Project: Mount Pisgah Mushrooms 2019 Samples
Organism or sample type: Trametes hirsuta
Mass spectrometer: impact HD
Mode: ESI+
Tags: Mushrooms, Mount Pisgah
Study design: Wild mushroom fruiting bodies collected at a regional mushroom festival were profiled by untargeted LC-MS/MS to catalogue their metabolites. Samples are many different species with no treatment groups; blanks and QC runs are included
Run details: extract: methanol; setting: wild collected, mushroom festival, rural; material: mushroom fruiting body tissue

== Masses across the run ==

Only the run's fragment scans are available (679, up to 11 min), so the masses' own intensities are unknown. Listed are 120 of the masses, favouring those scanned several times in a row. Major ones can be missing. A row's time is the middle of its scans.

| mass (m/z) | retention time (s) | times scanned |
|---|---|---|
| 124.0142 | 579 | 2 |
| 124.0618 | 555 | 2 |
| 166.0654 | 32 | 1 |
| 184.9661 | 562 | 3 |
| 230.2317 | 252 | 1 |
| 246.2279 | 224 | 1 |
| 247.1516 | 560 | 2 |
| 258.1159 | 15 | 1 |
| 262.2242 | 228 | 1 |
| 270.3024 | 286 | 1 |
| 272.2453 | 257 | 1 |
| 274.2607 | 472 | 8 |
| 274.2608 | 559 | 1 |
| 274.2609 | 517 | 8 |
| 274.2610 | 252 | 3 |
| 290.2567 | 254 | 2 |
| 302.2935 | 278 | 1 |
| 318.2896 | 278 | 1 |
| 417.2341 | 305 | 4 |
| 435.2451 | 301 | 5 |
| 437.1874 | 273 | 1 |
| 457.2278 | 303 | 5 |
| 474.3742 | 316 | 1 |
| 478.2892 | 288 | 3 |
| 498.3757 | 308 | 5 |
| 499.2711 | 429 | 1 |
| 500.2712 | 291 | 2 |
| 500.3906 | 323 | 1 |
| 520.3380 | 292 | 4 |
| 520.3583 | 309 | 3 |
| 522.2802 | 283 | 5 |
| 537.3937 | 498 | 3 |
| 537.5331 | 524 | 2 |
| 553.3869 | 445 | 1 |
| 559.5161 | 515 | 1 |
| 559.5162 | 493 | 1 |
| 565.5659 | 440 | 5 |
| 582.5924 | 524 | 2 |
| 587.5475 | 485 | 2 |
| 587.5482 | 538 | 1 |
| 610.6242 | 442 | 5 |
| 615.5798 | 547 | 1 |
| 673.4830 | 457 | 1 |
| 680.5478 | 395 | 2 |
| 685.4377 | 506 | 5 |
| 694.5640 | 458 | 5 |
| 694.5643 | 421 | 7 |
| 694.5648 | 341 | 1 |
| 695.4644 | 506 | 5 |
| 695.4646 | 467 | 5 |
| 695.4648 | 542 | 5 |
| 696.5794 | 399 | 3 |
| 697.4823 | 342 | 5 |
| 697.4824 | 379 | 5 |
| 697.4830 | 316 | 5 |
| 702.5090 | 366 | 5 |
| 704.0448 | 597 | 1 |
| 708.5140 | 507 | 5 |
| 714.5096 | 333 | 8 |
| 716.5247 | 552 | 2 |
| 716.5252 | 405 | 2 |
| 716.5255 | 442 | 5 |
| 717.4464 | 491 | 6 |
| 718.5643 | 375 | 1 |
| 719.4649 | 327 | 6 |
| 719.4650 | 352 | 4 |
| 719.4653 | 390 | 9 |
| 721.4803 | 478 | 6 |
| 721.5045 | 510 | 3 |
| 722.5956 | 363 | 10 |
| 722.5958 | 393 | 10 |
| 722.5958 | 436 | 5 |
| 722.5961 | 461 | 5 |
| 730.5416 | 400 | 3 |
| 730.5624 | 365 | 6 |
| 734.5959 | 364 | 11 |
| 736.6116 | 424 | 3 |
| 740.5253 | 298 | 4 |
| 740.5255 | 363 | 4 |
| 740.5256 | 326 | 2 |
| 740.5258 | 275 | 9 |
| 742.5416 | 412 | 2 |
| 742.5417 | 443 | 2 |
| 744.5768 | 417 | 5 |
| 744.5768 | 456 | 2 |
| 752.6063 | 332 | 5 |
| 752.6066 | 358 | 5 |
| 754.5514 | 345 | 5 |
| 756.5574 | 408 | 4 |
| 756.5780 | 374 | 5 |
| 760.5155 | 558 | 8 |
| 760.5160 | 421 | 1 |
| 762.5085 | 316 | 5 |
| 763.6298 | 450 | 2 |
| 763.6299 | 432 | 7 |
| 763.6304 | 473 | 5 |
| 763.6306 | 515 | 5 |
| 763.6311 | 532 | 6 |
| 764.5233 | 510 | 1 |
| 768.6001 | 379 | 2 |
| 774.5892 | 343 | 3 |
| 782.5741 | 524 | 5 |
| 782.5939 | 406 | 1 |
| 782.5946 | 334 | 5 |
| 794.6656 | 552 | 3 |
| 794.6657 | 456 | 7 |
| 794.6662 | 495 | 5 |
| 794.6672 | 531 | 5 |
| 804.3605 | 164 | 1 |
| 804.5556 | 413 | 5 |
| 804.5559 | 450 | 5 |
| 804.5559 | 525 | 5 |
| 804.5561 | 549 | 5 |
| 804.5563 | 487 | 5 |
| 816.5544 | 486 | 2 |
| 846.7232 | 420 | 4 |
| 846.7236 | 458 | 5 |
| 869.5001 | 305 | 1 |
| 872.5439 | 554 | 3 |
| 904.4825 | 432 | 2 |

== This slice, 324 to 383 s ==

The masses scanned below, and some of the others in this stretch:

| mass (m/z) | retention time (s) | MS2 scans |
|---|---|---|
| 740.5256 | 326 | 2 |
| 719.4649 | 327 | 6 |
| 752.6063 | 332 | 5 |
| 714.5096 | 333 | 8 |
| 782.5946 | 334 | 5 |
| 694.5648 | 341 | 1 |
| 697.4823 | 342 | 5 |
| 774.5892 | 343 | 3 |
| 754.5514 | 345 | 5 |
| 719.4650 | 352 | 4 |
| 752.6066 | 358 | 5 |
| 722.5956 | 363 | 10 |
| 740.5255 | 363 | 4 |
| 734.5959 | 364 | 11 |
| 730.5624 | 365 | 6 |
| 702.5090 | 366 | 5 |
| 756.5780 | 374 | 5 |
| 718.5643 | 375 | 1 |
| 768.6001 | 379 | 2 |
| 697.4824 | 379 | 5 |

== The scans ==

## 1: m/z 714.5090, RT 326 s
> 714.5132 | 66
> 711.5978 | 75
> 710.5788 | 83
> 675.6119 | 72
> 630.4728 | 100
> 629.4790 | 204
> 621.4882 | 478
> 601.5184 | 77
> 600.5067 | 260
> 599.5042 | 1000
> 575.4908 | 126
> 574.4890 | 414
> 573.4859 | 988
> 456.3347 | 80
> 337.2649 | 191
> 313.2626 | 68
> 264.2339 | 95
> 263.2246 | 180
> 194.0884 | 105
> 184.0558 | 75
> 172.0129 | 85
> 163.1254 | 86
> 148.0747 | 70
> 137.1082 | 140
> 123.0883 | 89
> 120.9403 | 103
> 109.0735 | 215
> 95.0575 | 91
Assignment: Level 3: PE 34:3 | C39H72NO8P | [M+H]+.
Assigned peaks: m/z 148.0747 C9H10NO+; m/z 263.2246 C17H29NO+•; m/z 573.4859 C37H65O4+; m/z 714.5132 precursor

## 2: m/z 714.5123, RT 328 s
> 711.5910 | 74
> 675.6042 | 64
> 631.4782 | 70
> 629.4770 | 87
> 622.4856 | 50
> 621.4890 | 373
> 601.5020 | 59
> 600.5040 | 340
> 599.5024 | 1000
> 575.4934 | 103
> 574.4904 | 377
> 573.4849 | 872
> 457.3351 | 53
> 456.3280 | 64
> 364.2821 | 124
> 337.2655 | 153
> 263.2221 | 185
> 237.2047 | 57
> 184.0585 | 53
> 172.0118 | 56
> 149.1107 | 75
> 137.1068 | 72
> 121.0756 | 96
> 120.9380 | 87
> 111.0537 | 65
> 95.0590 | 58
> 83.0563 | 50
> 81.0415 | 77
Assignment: phosphatidylethanolamine; PE 34:3; C39H72NO8P; [M+H]+. Only the total of carbons and double bonds is known.
Assigned peaks: m/z 263.2221 C14H31O4+; m/z 573.4849 C37H65O4+; m/z 621.4890 C37H68NO4P+•

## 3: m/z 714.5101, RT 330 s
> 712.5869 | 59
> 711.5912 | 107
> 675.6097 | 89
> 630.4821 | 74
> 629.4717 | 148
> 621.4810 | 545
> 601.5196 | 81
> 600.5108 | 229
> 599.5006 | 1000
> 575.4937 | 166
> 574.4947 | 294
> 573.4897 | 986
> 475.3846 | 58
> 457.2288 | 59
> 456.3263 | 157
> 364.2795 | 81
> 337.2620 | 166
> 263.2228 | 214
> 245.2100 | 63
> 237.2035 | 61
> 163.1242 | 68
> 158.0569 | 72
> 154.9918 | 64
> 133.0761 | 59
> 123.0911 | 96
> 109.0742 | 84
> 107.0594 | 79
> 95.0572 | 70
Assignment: PE 34:3, C39H72NO8P, [M+H]+; phosphatidylethanolamine by its class-specific fragments.
Assigned peaks: m/z 158.0569 C3H13NO4P+; m/z 245.2100 C14H29O3+; m/z 263.2228 C14H31O4+; m/z 337.2620 C20H35NO3+•; m/z 573.4897 C37H65O4+; m/z 600.5108 C35H71NO4P+

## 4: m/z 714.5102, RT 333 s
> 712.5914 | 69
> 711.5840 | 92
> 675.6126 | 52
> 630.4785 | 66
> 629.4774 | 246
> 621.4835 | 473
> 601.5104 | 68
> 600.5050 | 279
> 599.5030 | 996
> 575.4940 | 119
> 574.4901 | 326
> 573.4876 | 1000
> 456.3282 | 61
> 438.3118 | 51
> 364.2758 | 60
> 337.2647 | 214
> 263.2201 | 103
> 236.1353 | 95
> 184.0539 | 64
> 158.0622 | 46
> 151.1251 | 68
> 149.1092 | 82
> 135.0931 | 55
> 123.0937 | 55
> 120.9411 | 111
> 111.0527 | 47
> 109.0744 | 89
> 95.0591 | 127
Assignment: [M+H]+ of PE 34:3, C39H72NO8P (rule-based lipid annotation).
Assigned peaks: m/z 438.3118 C25H45NO3P+; m/z 573.4876 C37H65O4+; m/z 621.4835 C34H70O7P+ (loss of C5H3NO)

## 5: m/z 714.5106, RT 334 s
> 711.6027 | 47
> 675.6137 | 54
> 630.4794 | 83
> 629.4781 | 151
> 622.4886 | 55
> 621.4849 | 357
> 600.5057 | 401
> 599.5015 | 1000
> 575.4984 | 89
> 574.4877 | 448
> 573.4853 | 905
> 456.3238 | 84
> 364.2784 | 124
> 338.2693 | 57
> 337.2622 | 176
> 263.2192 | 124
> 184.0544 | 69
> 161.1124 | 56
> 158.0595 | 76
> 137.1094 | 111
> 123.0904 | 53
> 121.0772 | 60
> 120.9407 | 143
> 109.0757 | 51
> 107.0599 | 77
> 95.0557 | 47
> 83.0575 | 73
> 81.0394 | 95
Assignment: Lipid: PE 34:3 (C39H72NO8P, [M+H]+).
Assigned peaks: m/z 158.0595 C10H8NO+; m/z 337.2622 C20H35NO3+•; m/z 338.2693 C20H36NO3+; m/z 456.3238 C25H47NO4P+; m/z 573.4853 C37H65O4+; m/z 621.4849 C34H70O7P+ (loss of C5H3NO)

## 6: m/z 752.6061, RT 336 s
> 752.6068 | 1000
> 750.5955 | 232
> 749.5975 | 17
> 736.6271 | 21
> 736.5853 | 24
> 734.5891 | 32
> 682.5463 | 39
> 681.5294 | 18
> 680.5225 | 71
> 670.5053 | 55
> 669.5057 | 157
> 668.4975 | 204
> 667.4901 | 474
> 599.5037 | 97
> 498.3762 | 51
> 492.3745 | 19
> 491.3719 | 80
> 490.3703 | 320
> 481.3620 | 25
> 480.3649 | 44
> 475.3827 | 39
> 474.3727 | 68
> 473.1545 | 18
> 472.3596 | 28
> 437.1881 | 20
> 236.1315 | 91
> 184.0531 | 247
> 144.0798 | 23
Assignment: Best ion formula, uncertain: C44H82NO8+. This spectrum alone may not be enough to confirm it.

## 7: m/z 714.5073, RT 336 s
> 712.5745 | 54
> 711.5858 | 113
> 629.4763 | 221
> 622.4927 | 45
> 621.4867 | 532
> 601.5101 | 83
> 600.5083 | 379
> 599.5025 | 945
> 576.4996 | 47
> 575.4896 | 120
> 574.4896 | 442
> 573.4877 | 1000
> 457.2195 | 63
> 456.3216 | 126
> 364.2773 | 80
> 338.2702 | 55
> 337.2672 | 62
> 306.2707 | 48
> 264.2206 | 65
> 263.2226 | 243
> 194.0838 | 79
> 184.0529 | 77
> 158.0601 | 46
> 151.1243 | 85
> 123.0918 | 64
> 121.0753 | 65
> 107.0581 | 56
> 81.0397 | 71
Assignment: Fragments are those of a phosphatidylethanolamine. Mass fits PE 34:3, C39H72NO8P, as [M+H]+.
Assigned peaks: m/z 158.0601 C10H8NO+; m/z 263.2226 C14H31O4+; m/z 338.2702 C20H36NO3+; m/z 573.4877 C37H65O4+; m/z 576.4996 C36H66NO4+; m/z 621.4867 C34H70O7P+ (loss of C5H3NO)

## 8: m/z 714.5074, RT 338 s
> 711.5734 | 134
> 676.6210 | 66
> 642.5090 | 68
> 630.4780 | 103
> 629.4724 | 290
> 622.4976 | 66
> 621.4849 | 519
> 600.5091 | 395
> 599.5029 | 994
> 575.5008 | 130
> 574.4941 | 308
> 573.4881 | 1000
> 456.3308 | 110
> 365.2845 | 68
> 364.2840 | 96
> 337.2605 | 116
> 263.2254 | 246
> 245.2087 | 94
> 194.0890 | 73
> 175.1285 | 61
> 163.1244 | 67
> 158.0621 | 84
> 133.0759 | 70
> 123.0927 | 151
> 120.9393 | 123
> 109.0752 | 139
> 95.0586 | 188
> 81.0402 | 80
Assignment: PE 34:3, C39H72NO8P, [M+H]+; phosphatidylethanolamine by its class-specific fragments.
Assigned peaks: m/z 263.2254 C17H29NO+•; m/z 337.2605 C20H35NO3+•; m/z 364.2840 C22H38NO3+; m/z 365.2845 C26H37O+; m/z 573.4881 C37H65O4+; m/z 575.5008 C37H67O4+; m/z 621.4849 C34H70O7P+ (loss of C5H3NO); m/z 622.4976 C37H69NO4P+ (loss of C2H4O4)

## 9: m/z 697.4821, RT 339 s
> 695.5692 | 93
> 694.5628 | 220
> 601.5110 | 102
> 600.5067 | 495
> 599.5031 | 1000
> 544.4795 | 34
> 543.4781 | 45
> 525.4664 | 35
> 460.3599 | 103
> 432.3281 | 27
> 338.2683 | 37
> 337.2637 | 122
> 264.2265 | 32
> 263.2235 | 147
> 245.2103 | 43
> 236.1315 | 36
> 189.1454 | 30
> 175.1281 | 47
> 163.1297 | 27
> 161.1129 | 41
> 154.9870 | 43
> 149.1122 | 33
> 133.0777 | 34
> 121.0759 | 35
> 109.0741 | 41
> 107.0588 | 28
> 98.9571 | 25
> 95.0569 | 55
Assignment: C39H70O8P+; most likely C39H69O8P as [M+H]+. No structure assigned. Class: Glycerophospholipids.
Assigned peaks: m/z 245.2103 C14H29O3+; m/z 543.4781 C36H63O3+; m/z 599.5031 C39H67O4+ (loss of H3PO4)

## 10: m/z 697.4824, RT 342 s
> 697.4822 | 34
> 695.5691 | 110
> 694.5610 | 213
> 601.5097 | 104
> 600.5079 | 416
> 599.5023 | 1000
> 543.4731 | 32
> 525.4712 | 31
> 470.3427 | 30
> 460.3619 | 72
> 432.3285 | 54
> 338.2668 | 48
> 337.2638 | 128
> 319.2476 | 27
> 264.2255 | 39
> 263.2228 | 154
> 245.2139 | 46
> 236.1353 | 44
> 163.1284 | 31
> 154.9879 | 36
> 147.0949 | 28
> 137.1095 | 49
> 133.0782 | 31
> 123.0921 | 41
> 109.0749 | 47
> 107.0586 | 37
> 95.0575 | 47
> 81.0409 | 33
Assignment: C39H70O8P+; most likely C39H69O8P as [M+H]+. No structure assigned. Class: Glycerophospholipids.
Assigned peaks: m/z 263.2228 C14H31O4+; m/z 599.5023 C39H67O4+ (loss of H3PO4); m/z 697.4822 precursor

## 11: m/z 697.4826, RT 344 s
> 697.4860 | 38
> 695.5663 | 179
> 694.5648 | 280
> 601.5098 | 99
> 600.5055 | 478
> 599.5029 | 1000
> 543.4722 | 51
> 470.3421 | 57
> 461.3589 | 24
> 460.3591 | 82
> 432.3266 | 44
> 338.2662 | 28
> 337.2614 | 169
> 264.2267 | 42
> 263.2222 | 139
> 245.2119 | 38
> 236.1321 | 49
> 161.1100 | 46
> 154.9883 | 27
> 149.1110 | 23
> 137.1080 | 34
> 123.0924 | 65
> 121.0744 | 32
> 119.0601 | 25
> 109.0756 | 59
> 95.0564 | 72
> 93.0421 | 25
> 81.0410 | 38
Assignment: C39H70O8P+; most likely C39H69O8P as [M+H]+. No structure assigned. Class: Glycerophospholipids.
Assigned peaks: m/z 263.2222 C14H31O4+; m/z 599.5029 C39H67O4+ (loss of H3PO4); m/z 697.4860 precursor

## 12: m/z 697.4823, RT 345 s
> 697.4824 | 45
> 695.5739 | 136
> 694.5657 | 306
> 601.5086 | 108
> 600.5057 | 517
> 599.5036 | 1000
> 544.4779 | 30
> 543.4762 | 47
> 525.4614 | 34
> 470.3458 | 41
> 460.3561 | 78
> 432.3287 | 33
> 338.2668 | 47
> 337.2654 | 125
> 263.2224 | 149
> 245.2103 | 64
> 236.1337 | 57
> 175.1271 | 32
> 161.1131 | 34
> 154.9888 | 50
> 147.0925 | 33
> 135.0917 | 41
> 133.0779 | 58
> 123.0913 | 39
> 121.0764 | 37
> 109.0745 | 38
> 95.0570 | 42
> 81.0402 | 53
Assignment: C39H70O8P+; most likely C39H69O8P as [M+H]+. No structure assigned.
Assigned peaks: m/z 154.9888 C6H4O3P+; m/z 245.2103 C14H29O3+; m/z 263.2224 C14H31O4+; m/z 543.4762 C36H63O3+; m/z 599.5036 C39H67O4+ (loss of H3PO4); m/z 697.4824 precursor

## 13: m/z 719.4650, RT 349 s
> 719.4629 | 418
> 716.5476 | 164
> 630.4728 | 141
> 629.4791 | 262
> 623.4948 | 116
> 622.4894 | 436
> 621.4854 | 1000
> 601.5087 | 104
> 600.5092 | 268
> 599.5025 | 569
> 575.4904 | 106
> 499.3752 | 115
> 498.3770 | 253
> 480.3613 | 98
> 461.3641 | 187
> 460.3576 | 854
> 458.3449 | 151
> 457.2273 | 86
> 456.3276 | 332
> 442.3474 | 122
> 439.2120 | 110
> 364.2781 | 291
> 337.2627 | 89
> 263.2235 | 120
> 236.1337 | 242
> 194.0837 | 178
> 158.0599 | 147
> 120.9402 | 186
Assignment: Tentatively the lipid PA 36:4 (C39H69O8P, [M+Na]+).

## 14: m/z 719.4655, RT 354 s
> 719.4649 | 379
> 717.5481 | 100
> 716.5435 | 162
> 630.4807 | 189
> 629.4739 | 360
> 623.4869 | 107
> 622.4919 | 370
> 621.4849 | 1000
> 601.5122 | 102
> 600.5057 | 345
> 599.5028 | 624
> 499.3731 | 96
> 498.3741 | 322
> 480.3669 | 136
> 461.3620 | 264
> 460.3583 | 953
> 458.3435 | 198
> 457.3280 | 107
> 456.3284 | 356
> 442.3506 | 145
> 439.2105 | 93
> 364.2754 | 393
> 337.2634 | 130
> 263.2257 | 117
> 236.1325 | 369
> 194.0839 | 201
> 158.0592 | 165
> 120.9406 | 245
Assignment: Tentatively the lipid PA 36:4 (C39H69O8P, [M+Na]+).

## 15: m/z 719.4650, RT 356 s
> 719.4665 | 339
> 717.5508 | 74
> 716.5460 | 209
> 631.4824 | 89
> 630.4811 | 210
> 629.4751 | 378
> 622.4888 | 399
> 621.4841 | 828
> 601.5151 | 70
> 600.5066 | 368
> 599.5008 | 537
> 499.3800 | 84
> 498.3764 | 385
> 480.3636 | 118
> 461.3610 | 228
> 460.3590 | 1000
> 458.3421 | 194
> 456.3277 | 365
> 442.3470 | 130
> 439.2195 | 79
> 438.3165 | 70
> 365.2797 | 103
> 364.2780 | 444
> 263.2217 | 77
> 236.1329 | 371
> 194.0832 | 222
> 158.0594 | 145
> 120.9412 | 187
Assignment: Best ion formula, uncertain: C39H69NaO8P+.

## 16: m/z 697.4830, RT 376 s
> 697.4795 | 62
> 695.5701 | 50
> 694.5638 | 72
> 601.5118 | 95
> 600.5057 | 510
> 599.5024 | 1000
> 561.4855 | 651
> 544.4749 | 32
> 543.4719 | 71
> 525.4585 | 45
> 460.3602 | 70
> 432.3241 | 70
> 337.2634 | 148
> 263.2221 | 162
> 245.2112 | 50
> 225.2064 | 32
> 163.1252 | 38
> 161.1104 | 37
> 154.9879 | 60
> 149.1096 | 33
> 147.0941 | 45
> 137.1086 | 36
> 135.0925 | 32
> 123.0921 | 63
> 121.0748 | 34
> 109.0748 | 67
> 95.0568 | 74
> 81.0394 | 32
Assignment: C39H70O8P+; most likely C39H69O8P as [M+H]+. No structure assigned. Class: Glycerophospholipids.
Assigned peaks: m/z 245.2112 C14H29O3+; m/z 263.2221 C14H31O4+; m/z 561.4855 C36H65O4+; m/z 599.5024 C39H67O4+ (loss of H3PO4); m/z 697.4795 precursor

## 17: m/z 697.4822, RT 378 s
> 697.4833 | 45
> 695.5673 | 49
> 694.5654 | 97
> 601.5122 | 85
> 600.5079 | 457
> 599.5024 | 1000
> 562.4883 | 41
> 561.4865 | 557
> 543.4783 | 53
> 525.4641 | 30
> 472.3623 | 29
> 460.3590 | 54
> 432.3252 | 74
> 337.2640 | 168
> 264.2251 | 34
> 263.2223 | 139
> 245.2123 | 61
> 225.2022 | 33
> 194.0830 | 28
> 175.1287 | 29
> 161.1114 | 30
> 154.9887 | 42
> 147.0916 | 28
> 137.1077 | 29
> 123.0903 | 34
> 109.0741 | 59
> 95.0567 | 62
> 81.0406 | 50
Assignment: C39H70O8P+; most likely C39H69O8P as [M+H]+. No structure assigned. Class: Glycerophospholipids.
Assigned peaks: m/z 154.9887 C6H4O3P+; m/z 245.2123 C14H29O3+; m/z 263.2223 C14H31O4+; m/z 543.4783 C36H63O3+; m/z 561.4865 C36H65O4+; m/z 599.5024 C39H67O4+ (loss of H3PO4); m/z 697.4833 precursor

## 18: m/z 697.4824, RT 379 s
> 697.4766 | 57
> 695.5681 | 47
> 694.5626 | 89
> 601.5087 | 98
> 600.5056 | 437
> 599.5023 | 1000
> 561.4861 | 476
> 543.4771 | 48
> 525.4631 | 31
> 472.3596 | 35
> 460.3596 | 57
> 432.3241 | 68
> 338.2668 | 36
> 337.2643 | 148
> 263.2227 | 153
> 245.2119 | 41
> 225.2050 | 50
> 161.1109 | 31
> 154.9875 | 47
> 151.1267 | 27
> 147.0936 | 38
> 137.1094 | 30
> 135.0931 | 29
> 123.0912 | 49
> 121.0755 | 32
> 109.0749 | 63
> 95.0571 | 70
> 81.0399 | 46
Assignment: C39H70O8P+; most likely C39H69O8P as [M+H]+. No structure assigned. Class: Glycerophospholipids.
Assigned peaks: m/z 245.2119 C14H29O3+; m/z 263.2227 C14H31O4+; m/z 543.4771 C36H63O3+; m/z 561.4861 C36H65O4+; m/z 599.5023 C39H67O4+ (loss of H3PO4); m/z 697.4766 precursor

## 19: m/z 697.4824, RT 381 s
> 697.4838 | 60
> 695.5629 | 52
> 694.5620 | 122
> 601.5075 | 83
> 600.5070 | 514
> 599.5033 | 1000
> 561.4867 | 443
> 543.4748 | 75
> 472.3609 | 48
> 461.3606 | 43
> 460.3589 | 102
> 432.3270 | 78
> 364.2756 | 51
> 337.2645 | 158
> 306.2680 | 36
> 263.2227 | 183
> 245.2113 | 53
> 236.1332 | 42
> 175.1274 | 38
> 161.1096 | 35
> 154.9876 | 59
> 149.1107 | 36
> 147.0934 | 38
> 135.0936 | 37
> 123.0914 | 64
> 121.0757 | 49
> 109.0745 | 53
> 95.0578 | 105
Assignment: C39H70O8P+; most likely C39H69O8P as [M+H]+. No structure assigned. Class: Glycerophospholipids.
Assigned peaks: m/z 245.2113 C14H29O3+; m/z 263.2227 C14H31O4+; m/z 543.4748 C36H63O3+; m/z 561.4867 C36H65O4+; m/z 599.5033 C39H67O4+ (loss of H3PO4); m/z 697.4838 precursor

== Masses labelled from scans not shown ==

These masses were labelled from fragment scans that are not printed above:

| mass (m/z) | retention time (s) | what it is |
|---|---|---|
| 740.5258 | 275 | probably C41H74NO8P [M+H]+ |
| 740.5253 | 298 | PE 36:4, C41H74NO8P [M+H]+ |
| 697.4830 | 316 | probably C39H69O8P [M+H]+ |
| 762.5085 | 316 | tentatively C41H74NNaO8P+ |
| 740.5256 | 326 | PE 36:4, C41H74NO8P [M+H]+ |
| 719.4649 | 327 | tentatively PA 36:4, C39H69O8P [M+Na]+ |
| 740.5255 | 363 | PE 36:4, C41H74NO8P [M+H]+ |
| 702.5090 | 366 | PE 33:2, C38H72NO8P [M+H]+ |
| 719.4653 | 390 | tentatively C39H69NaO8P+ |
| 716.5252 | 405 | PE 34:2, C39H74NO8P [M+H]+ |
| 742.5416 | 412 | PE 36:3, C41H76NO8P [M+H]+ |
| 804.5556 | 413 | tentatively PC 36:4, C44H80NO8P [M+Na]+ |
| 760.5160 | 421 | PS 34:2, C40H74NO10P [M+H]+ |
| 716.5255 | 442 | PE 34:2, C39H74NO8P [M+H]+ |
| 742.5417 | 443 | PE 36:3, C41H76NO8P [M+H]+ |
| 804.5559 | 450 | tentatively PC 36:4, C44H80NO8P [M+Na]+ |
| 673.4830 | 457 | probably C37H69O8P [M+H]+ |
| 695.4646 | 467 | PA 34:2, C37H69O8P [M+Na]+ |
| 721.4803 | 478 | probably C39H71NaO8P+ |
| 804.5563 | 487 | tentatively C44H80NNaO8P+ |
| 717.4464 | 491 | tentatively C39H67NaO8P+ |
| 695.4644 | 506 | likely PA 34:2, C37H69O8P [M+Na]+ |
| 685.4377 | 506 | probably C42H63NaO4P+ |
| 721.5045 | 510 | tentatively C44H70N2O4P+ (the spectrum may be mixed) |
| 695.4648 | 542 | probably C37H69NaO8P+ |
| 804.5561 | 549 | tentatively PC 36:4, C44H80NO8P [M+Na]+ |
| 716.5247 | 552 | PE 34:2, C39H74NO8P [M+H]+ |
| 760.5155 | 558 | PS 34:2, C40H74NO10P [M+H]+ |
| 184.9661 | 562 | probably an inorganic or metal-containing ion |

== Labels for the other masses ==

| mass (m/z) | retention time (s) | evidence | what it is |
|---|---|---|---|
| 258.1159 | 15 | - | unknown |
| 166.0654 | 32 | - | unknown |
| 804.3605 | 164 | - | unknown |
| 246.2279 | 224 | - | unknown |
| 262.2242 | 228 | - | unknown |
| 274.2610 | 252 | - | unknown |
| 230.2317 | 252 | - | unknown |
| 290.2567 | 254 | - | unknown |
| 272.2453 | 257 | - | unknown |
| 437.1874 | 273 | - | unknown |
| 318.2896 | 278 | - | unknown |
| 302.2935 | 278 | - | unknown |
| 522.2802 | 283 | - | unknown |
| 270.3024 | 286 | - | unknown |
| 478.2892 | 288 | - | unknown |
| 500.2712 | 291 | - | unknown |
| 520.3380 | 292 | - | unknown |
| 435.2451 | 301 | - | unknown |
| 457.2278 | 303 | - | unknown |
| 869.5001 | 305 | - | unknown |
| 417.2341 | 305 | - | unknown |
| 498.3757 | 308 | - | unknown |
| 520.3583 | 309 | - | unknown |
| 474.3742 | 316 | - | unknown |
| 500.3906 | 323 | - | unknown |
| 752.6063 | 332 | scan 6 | tentatively C44H82NO8+ |
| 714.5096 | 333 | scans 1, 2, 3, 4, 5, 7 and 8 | PE 34:3, C39H72NO8P [M+H]+ |
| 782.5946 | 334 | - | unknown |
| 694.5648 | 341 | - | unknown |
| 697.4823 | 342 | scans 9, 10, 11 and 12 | probably C39H69O8P [M+H]+ |
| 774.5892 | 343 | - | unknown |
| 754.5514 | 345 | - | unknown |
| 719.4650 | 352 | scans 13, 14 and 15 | tentatively PA 36:4, C39H69O8P [M+Na]+ |
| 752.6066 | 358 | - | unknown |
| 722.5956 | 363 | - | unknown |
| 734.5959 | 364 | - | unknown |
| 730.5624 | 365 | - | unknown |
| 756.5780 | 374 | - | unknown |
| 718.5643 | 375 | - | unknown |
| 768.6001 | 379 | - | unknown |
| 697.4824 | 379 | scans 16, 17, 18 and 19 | probably C39H69O8P [M+H]+ |
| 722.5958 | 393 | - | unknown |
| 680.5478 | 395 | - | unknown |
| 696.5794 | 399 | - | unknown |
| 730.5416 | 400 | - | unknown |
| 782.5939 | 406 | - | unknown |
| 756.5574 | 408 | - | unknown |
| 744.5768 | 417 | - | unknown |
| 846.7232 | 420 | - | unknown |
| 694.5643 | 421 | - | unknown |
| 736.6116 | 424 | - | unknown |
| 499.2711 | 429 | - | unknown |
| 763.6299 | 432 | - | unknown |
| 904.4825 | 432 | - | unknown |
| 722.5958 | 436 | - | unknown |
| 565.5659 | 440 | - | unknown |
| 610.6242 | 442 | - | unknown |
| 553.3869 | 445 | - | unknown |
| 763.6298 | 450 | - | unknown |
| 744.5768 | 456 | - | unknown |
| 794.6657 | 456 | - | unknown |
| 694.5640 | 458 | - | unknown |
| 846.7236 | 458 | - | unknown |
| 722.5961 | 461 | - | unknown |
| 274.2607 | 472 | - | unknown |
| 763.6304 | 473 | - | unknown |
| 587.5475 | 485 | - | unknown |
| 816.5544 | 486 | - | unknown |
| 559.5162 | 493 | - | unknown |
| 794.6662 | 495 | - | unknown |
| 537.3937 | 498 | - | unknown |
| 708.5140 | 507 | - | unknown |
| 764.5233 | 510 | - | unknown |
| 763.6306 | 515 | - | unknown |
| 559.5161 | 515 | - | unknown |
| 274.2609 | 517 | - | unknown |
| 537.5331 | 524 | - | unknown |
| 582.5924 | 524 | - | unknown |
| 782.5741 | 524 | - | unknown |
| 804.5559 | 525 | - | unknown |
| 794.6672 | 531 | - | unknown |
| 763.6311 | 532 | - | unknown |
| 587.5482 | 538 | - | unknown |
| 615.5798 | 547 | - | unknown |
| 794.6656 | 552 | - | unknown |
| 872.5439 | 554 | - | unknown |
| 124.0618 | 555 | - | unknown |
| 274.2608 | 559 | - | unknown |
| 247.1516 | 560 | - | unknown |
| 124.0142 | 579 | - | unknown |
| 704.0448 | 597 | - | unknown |